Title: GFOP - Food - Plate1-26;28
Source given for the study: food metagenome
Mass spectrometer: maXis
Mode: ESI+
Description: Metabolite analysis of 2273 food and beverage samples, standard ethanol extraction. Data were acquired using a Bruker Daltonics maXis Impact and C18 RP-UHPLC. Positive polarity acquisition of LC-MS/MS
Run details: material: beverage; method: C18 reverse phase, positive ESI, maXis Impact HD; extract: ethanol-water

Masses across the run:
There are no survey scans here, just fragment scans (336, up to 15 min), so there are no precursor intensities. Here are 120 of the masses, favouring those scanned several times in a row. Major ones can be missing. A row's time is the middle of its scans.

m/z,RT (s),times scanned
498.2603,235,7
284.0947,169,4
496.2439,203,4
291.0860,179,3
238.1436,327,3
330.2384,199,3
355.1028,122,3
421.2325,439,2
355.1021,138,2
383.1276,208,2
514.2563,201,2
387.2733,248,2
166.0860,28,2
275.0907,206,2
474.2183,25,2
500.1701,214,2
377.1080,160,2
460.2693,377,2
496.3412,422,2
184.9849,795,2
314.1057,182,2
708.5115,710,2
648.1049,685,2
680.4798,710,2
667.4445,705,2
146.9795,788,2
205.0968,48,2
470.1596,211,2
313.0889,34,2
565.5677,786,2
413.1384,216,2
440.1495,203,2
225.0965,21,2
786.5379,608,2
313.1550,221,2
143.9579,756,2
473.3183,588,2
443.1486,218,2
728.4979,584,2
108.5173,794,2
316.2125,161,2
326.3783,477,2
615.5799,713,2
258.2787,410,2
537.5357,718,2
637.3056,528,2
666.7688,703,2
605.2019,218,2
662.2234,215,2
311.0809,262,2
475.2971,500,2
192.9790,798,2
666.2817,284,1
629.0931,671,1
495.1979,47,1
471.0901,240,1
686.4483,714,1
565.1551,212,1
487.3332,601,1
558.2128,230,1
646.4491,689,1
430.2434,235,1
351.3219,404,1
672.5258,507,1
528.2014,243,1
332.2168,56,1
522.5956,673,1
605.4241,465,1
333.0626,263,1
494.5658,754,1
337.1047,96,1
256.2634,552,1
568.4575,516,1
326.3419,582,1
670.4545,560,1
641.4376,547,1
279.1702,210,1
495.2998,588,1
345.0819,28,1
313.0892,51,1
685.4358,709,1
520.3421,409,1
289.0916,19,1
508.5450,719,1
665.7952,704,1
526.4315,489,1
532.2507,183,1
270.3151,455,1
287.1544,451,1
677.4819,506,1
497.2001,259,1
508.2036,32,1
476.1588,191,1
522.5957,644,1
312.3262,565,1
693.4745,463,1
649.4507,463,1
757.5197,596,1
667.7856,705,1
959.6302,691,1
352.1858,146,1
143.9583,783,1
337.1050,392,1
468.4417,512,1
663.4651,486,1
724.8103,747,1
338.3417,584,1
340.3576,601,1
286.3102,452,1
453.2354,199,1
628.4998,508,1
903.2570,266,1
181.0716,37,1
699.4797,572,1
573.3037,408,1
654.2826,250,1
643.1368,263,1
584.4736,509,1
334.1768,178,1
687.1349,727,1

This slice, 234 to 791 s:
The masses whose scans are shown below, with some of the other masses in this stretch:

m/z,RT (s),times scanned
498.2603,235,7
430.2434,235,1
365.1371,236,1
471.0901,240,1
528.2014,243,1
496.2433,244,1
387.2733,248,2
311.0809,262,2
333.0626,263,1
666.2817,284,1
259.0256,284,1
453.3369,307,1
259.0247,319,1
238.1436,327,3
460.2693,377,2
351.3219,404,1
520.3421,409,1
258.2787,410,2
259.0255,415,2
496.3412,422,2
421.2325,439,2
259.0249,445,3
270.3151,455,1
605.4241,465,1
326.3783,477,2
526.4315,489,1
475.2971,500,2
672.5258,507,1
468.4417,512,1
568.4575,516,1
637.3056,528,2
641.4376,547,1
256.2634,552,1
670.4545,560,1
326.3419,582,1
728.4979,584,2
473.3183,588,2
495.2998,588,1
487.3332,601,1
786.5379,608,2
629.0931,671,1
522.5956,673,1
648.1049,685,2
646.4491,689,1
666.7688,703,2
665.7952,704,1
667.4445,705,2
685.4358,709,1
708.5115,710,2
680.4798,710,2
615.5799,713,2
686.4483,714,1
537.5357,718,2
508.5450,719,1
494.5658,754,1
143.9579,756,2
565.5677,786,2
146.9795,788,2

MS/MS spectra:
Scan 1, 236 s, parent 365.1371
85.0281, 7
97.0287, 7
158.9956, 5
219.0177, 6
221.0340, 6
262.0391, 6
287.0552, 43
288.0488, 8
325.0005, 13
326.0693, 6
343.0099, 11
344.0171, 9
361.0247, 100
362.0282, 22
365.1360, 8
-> Tentative composition C20H22NaO5+. This ion alone may not settle the call. Some main peaks are unassigned, so the spectrum may be mixed.

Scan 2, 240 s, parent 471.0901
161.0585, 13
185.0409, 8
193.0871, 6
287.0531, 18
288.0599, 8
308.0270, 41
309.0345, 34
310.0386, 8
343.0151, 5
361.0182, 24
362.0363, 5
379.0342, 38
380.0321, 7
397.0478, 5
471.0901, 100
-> Likely Kaempferol-3-O-glucoside, O=c1c(OC2OC(CO)C(O)C(O)C2O)c(-c2ccc(O)cc2)oc2cc(O)cc(O)c12 or a close isomer (C21H20O11, [M+Na]+). Confidence 0.77. Class: Flavonoids.
Possible structures for C21H20O11 [M+Na]+ (probability): Kaempferol-3-O-glucoside, O=c1c(OC2OC(CO)C(O)C(O)C2O)c(-c2ccc(O)cc2)oc2cc(O)cc(O)c12, p=0.40 | O=c1cc2oc(-c3ccc(O)c(O)c3)c(OC3OC(CO)C(O)C(O)C3O)cc-2c(O)c1, p=0.09 | O=c1c(OCC2OC(O)C(O)C(O)C2O)c(-c2ccc(O)cc2)oc2cc(O)cc(O)c12, p=0.05 | something else, p=0.46
Peak formulas, by exact mass: 161.0585: C10H9O2+ | 185.0409: C6H10NaO5+ | 287.0531: C15H11O6+ | 288.0599: C13H13NaO6+• | 308.0270: C15H9NaO6+• | 309.0345: C15H10NaO6+ | 361.0182: C16H9O10+ | 380.0321: C14H13NaO11+• | 471.0901: precursor

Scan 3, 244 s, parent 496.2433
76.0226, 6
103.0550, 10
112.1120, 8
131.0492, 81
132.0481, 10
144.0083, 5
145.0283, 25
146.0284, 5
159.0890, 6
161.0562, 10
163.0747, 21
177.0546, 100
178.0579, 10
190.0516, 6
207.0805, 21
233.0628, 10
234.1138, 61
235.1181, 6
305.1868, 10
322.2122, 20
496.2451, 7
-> C27H34N3O6+; most likely C27H33N3O6 as [M+H]+. No structure assigned. Confidence 0.74.
Peak formulas, by exact mass: 112.1120: C7H14N+ | 131.0492: C9H7O+ | 145.0283: C9H5O2+ | 161.0562: C5H9N2O4+ | 163.0747: C10H11O2+ | 177.0546: C10H9O3+ | 207.0805: C15H11O+ | 234.1138: C16H14N2+• | 305.1868: C20H23N3+• | 322.2122: C17H28N3O3+ | 496.2451: precursor

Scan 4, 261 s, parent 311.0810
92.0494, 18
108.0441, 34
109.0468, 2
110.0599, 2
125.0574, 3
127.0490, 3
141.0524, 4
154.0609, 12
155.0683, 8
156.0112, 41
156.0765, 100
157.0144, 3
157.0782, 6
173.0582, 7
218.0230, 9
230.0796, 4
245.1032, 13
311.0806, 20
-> Likely Sulfadimethoxine, COc1cc(NS(=O)(=O)c2ccc(N)cc2)nc(OC)n1 (C12H14N4O4S, [M+H]+). Confidence 0.79. Class: Benzene and substituted derivatives.
Possible structures for C12H14N4O4S [M+H]+ (probability): Sulfadimethoxine, COc1cc(NS(=O)(=O)c2ccc(N)cc2)nc(OC)n1, p=0.79 | sulphamoprine, COc1cc(OC)nc(NS(=O)(=O)c2ccc(N)cc2)n1, p=0.09 | Sulfadoxine, COc1ncnc(NS(=O)(=O)c2ccc(N)cc2)c1OC, p=0.05 | something else, p=0.07
Peak formulas, by exact mass: 92.0494: C6H6N+ from *c1ccc(N)cc1 | 108.0441: C6H6NO+ | 154.0609: C6H8N3O2+ from *Nc1cc(OC)nc(OC)n1 | 156.0112: C6H6NO2S+ from *S(=O)(=O)c1ccc(N)cc1 | 156.0765: C6H10N3O2+ from *Nc1cc(OC)nc(OC)n1 | 218.0230: C6H8N3O4S+ from *S(=O)(=O)Nc1cc(OC)nc(OC)n1 | 245.1032: C12H13N4O2+ | 311.0806: precursor

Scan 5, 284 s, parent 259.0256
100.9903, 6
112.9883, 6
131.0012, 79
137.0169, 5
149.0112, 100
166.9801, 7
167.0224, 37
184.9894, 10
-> Likely metal adduct ion. Confidence 0.82.

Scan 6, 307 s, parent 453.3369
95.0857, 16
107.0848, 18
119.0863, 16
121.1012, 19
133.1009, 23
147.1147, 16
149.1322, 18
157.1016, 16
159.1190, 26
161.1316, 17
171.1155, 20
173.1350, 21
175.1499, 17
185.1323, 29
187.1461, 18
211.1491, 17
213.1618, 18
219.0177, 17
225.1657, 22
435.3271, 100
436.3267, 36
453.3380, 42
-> Tentative composition C30H45O3+. This spectrum alone may not be enough to confirm it.

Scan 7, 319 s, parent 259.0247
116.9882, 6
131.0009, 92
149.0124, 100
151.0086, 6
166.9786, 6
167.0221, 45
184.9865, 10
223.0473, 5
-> Likely metal adduct ion. Confidence 0.82.

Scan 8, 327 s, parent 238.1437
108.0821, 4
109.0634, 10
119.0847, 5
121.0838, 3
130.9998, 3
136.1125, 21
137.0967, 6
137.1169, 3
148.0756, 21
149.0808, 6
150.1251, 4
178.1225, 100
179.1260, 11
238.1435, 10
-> C13H20NO3+; most likely C13H19NO3 as [M+H]+. No structure assigned. This scan alone may not settle the call. Confidence 0.82.
Peak formulas, by exact mass: 119.0847: C9H11+ | 136.1125: C9H14N+ | 148.0756: C9H10NO+ | 178.1225: C11H16NO+ | 238.1435: precursor

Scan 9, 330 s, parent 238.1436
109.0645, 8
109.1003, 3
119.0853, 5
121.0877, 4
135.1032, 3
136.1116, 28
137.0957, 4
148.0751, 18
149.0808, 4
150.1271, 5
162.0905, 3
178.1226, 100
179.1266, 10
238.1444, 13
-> C13H20NO3+; most likely C13H19NO3 as [M+H]+. No structure assigned. Confidence 0.85.
Peak formulas, by exact mass: 109.0645: C7H9O+ | 119.0853: C9H11+ | 136.1116: C9H14N+ | 137.0957: C9H13O+ | 148.0751: C9H10NO+ | 150.1271: C10H16N+ | 178.1226: C11H16NO+ | 238.1444: precursor

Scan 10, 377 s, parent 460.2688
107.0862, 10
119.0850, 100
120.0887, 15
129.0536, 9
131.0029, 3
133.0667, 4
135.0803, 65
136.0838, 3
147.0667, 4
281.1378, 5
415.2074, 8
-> Tentative composition C26H38NO6+. This scan alone may not settle the call. Confidence 0.77.
Peak formulas, by exact mass: 119.0850: C9H11+ | 129.0536: C6H9O3+ | 135.0803: C9H11O+ | 281.1378: C15H21O5+

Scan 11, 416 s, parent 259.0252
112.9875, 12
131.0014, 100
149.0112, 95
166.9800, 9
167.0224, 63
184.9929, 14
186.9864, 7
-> Likely metal adduct ion. Confidence 0.82.

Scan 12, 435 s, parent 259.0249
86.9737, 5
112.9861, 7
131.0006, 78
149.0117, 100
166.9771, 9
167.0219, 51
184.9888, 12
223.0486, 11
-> Likely metal adduct ion. Confidence 0.82.

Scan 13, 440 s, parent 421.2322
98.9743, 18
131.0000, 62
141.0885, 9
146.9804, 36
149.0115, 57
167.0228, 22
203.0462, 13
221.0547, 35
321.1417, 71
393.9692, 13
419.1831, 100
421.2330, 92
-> [M+Na]+ of C18H39O7P: Tri(butoxyethyl)phosphate, CCCCOCCOP(=O)(OCCOCCCC)OCCOCCCC. Confidence 0.90. Class: Organic phosphoric acids and derivatives.
Possible structures for C18H39O7P [M+Na]+ (probability): Tri(butoxyethyl)phosphate, CCCCOCCOP(=O)(OCCOCCCC)OCCOCCCC, p=0.90 | something else, p=0.10
Peak formulas, by exact mass: 141.0885: C6H14NaO2+ | 146.9804: C2H5NaO4P+ | 221.0547: C6H15NaO5P+ | 321.1417: C12H27NaO6P+ | 421.2330: precursor

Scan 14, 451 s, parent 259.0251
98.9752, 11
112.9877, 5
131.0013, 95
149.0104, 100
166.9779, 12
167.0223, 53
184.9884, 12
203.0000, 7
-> Likely metal adduct ion. Confidence 0.82.

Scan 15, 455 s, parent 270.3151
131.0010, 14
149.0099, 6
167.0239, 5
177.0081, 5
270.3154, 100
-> Tentative composition C18H40N+.

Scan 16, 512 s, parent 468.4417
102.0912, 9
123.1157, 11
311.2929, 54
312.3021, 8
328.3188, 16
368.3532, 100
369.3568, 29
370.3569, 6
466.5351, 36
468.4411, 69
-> Composition C29H58NO3+; not identified further. This scan alone may not settle the call.

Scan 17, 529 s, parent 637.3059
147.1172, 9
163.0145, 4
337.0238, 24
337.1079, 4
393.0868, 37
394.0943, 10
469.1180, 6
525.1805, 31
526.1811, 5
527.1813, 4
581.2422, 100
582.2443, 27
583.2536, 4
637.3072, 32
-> Tentative composition C33H51O8P2+. Confidence 0.58.
Possible structures for C33H50O8P2 [M+H]+ (probability): CC(C)(C)c1ccc(OP2(=O)OCC3(CO2)COP(=O)(Oc2ccc(C(C)(C)C)cc2C(C)(C)C)OC3)c(C(C)(C)C)c1, p=0.47 | something else, p=0.53
Peak formulas, by exact mass: 147.1172: C11H15+ | 163.0145: C5H8O4P+ | 393.0868: C15H23O8P2+ | 469.1180: C21H27O8P2+ | 525.1805: C25H35O8P2+ | 581.2422: C29H43O8P2+ | 637.3072: precursor

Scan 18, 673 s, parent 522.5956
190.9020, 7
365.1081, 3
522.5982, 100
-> Tentative composition C36H76N+. This scan alone may not settle the call.

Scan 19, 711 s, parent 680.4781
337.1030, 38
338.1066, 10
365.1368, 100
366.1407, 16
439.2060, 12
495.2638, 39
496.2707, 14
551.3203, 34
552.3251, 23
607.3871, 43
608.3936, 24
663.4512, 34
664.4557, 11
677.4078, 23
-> Tentative composition C42H67NO4P+. This scan alone may not settle the call.

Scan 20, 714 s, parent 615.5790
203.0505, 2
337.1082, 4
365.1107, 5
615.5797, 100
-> Composition C38H76N2NaO2+; not identified further. This ion alone may not settle the call.

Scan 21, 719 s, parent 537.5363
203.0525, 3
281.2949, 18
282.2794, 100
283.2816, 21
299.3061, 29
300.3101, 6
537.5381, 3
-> [M+H]+ of C34H68N2O2; a weak lead is N-[2-(hexadecanoylamino)ethyl]hexadecanamide, CCCCCCCCCCCCCCCC(=O)NCCNC(=O)CCCCCCCCCCCCCCC or something close to it. Confidence 0.68. Class: Fatty Acyls.
Peak formulas, by exact mass: 281.2949: C18H37N2+ | 282.2794: C18H36NO+ | 299.3061: C18H39N2O+ | 537.5381: precursor

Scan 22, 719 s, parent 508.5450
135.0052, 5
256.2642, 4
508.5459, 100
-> Tentative composition C34H70NO+. This scan alone may not settle the call.

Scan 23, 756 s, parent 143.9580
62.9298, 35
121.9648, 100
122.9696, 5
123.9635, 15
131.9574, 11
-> Likely inorganic or metal-containing ion. Confidence 0.80.

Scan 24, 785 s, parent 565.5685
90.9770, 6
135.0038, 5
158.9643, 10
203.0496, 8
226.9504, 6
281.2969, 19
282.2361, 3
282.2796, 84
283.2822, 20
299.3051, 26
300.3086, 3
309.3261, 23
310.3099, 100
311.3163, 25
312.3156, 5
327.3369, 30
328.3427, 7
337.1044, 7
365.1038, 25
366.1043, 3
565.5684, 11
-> Likely N-[2-(hexadecanoylamino)ethyl]octadecanamide, CCCCCCCCCCCCCCCCCC(=O)NCCNC(=O)CCCCCCCCCCCCCCC or a close isomer (C36H72N2O2, [M+H]+). Confidence 0.72.
Peak formulas, by exact mass: 282.2796: C18H36NO+ | 299.3051: C18H39N2O+ | 309.3261: C20H41N2+ | 310.3099: C20H40NO+ | 327.3369: C20H43N2O+ | 565.5684: precursor

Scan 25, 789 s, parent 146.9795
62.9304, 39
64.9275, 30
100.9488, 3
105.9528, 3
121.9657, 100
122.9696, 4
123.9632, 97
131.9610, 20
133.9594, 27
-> Likely inorganic or metal-containing ion. Confidence 0.80.

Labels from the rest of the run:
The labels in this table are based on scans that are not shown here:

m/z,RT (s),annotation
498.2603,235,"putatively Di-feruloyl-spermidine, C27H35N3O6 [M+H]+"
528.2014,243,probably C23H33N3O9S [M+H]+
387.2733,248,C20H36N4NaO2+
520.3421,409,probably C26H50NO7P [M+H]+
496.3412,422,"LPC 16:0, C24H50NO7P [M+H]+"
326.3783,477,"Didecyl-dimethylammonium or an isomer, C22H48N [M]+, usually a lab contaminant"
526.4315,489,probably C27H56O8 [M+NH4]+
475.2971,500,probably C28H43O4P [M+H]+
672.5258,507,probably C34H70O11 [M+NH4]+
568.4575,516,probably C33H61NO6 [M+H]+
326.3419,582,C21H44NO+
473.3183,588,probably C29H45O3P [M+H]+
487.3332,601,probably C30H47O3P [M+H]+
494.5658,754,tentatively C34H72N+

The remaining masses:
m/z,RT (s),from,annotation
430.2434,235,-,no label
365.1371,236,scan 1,tentatively C20H22NaO5+ (the spectrum may be mixed)
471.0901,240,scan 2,"likely Kaempferol-3-O-glucoside or an isomer, C21H20O11 [M+Na]+"
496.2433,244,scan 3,probably C27H33N3O6 [M+H]+
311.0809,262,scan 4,"likely Sulfadimethoxine, C12H14N4O4S [M+H]+, often an added standard"
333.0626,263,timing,"probably [M+Na]+ of the molecule that gives 311.0809 (likely Sulfadimethoxine), often an added standard"
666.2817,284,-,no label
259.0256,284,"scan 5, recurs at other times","probably a metal adduct ion (perhaps background, or a peak's tail)"
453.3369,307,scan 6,tentatively C30H45O3+
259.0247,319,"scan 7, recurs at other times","probably a metal adduct ion (perhaps background, or a peak's tail)"
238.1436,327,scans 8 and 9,probably C13H19NO3 [M+H]+
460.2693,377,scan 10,tentatively C26H38NO6+
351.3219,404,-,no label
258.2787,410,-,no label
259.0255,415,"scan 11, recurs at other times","probably a metal adduct ion (perhaps background, or a peak's tail)"
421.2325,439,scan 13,"Tri(butoxyethyl)phosphate, C18H39O7P [M+Na]+, usually a lab contaminant"
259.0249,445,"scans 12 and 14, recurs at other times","probably a metal adduct ion (perhaps background, or a peak's tail)"
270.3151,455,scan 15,tentatively C18H40N+
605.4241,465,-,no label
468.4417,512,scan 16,probably C29H58NO3+
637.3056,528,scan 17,tentatively C33H51O8P2+
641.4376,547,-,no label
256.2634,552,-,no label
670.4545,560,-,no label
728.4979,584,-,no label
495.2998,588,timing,probably [M+Na]+ of the molecule that gives 473.3183 (C29H45O3P)
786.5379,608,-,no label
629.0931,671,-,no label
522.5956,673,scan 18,tentatively C36H76N+
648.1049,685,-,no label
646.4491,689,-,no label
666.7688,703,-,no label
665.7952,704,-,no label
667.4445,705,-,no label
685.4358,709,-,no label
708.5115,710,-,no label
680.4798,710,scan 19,tentatively C42H67NO4P+
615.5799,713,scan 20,probably C38H76N2NaO2+
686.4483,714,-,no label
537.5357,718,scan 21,"tentatively N-[2-(hexadecanoylamino)ethyl]hexadecanamide or an isomer, C34H68N2O2 [M+H]+, usually a lab contaminant"
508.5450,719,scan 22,tentatively C34H70NO+
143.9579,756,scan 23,probably an inorganic or metal-containing ion
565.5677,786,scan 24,"likely N-[2-(hexadecanoylamino)ethyl]octadecanamide or an isomer, C36H72N2O2 [M+H]+, usually a lab contaminant"
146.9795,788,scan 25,probably an inorganic or metal-containing ion

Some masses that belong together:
- At 262 s, 2 masses probably come from one molecule, likely Sulfadimethoxine (C12H14N4O4S), often an added standard: 311.0809 [M+H]+ and 333.0626 [M+Na]+.
- At 588 s, 2 masses probably come from one molecule, C29H45O3P: 473.3183 [M+H]+ and 495.2998 [M+Na]+.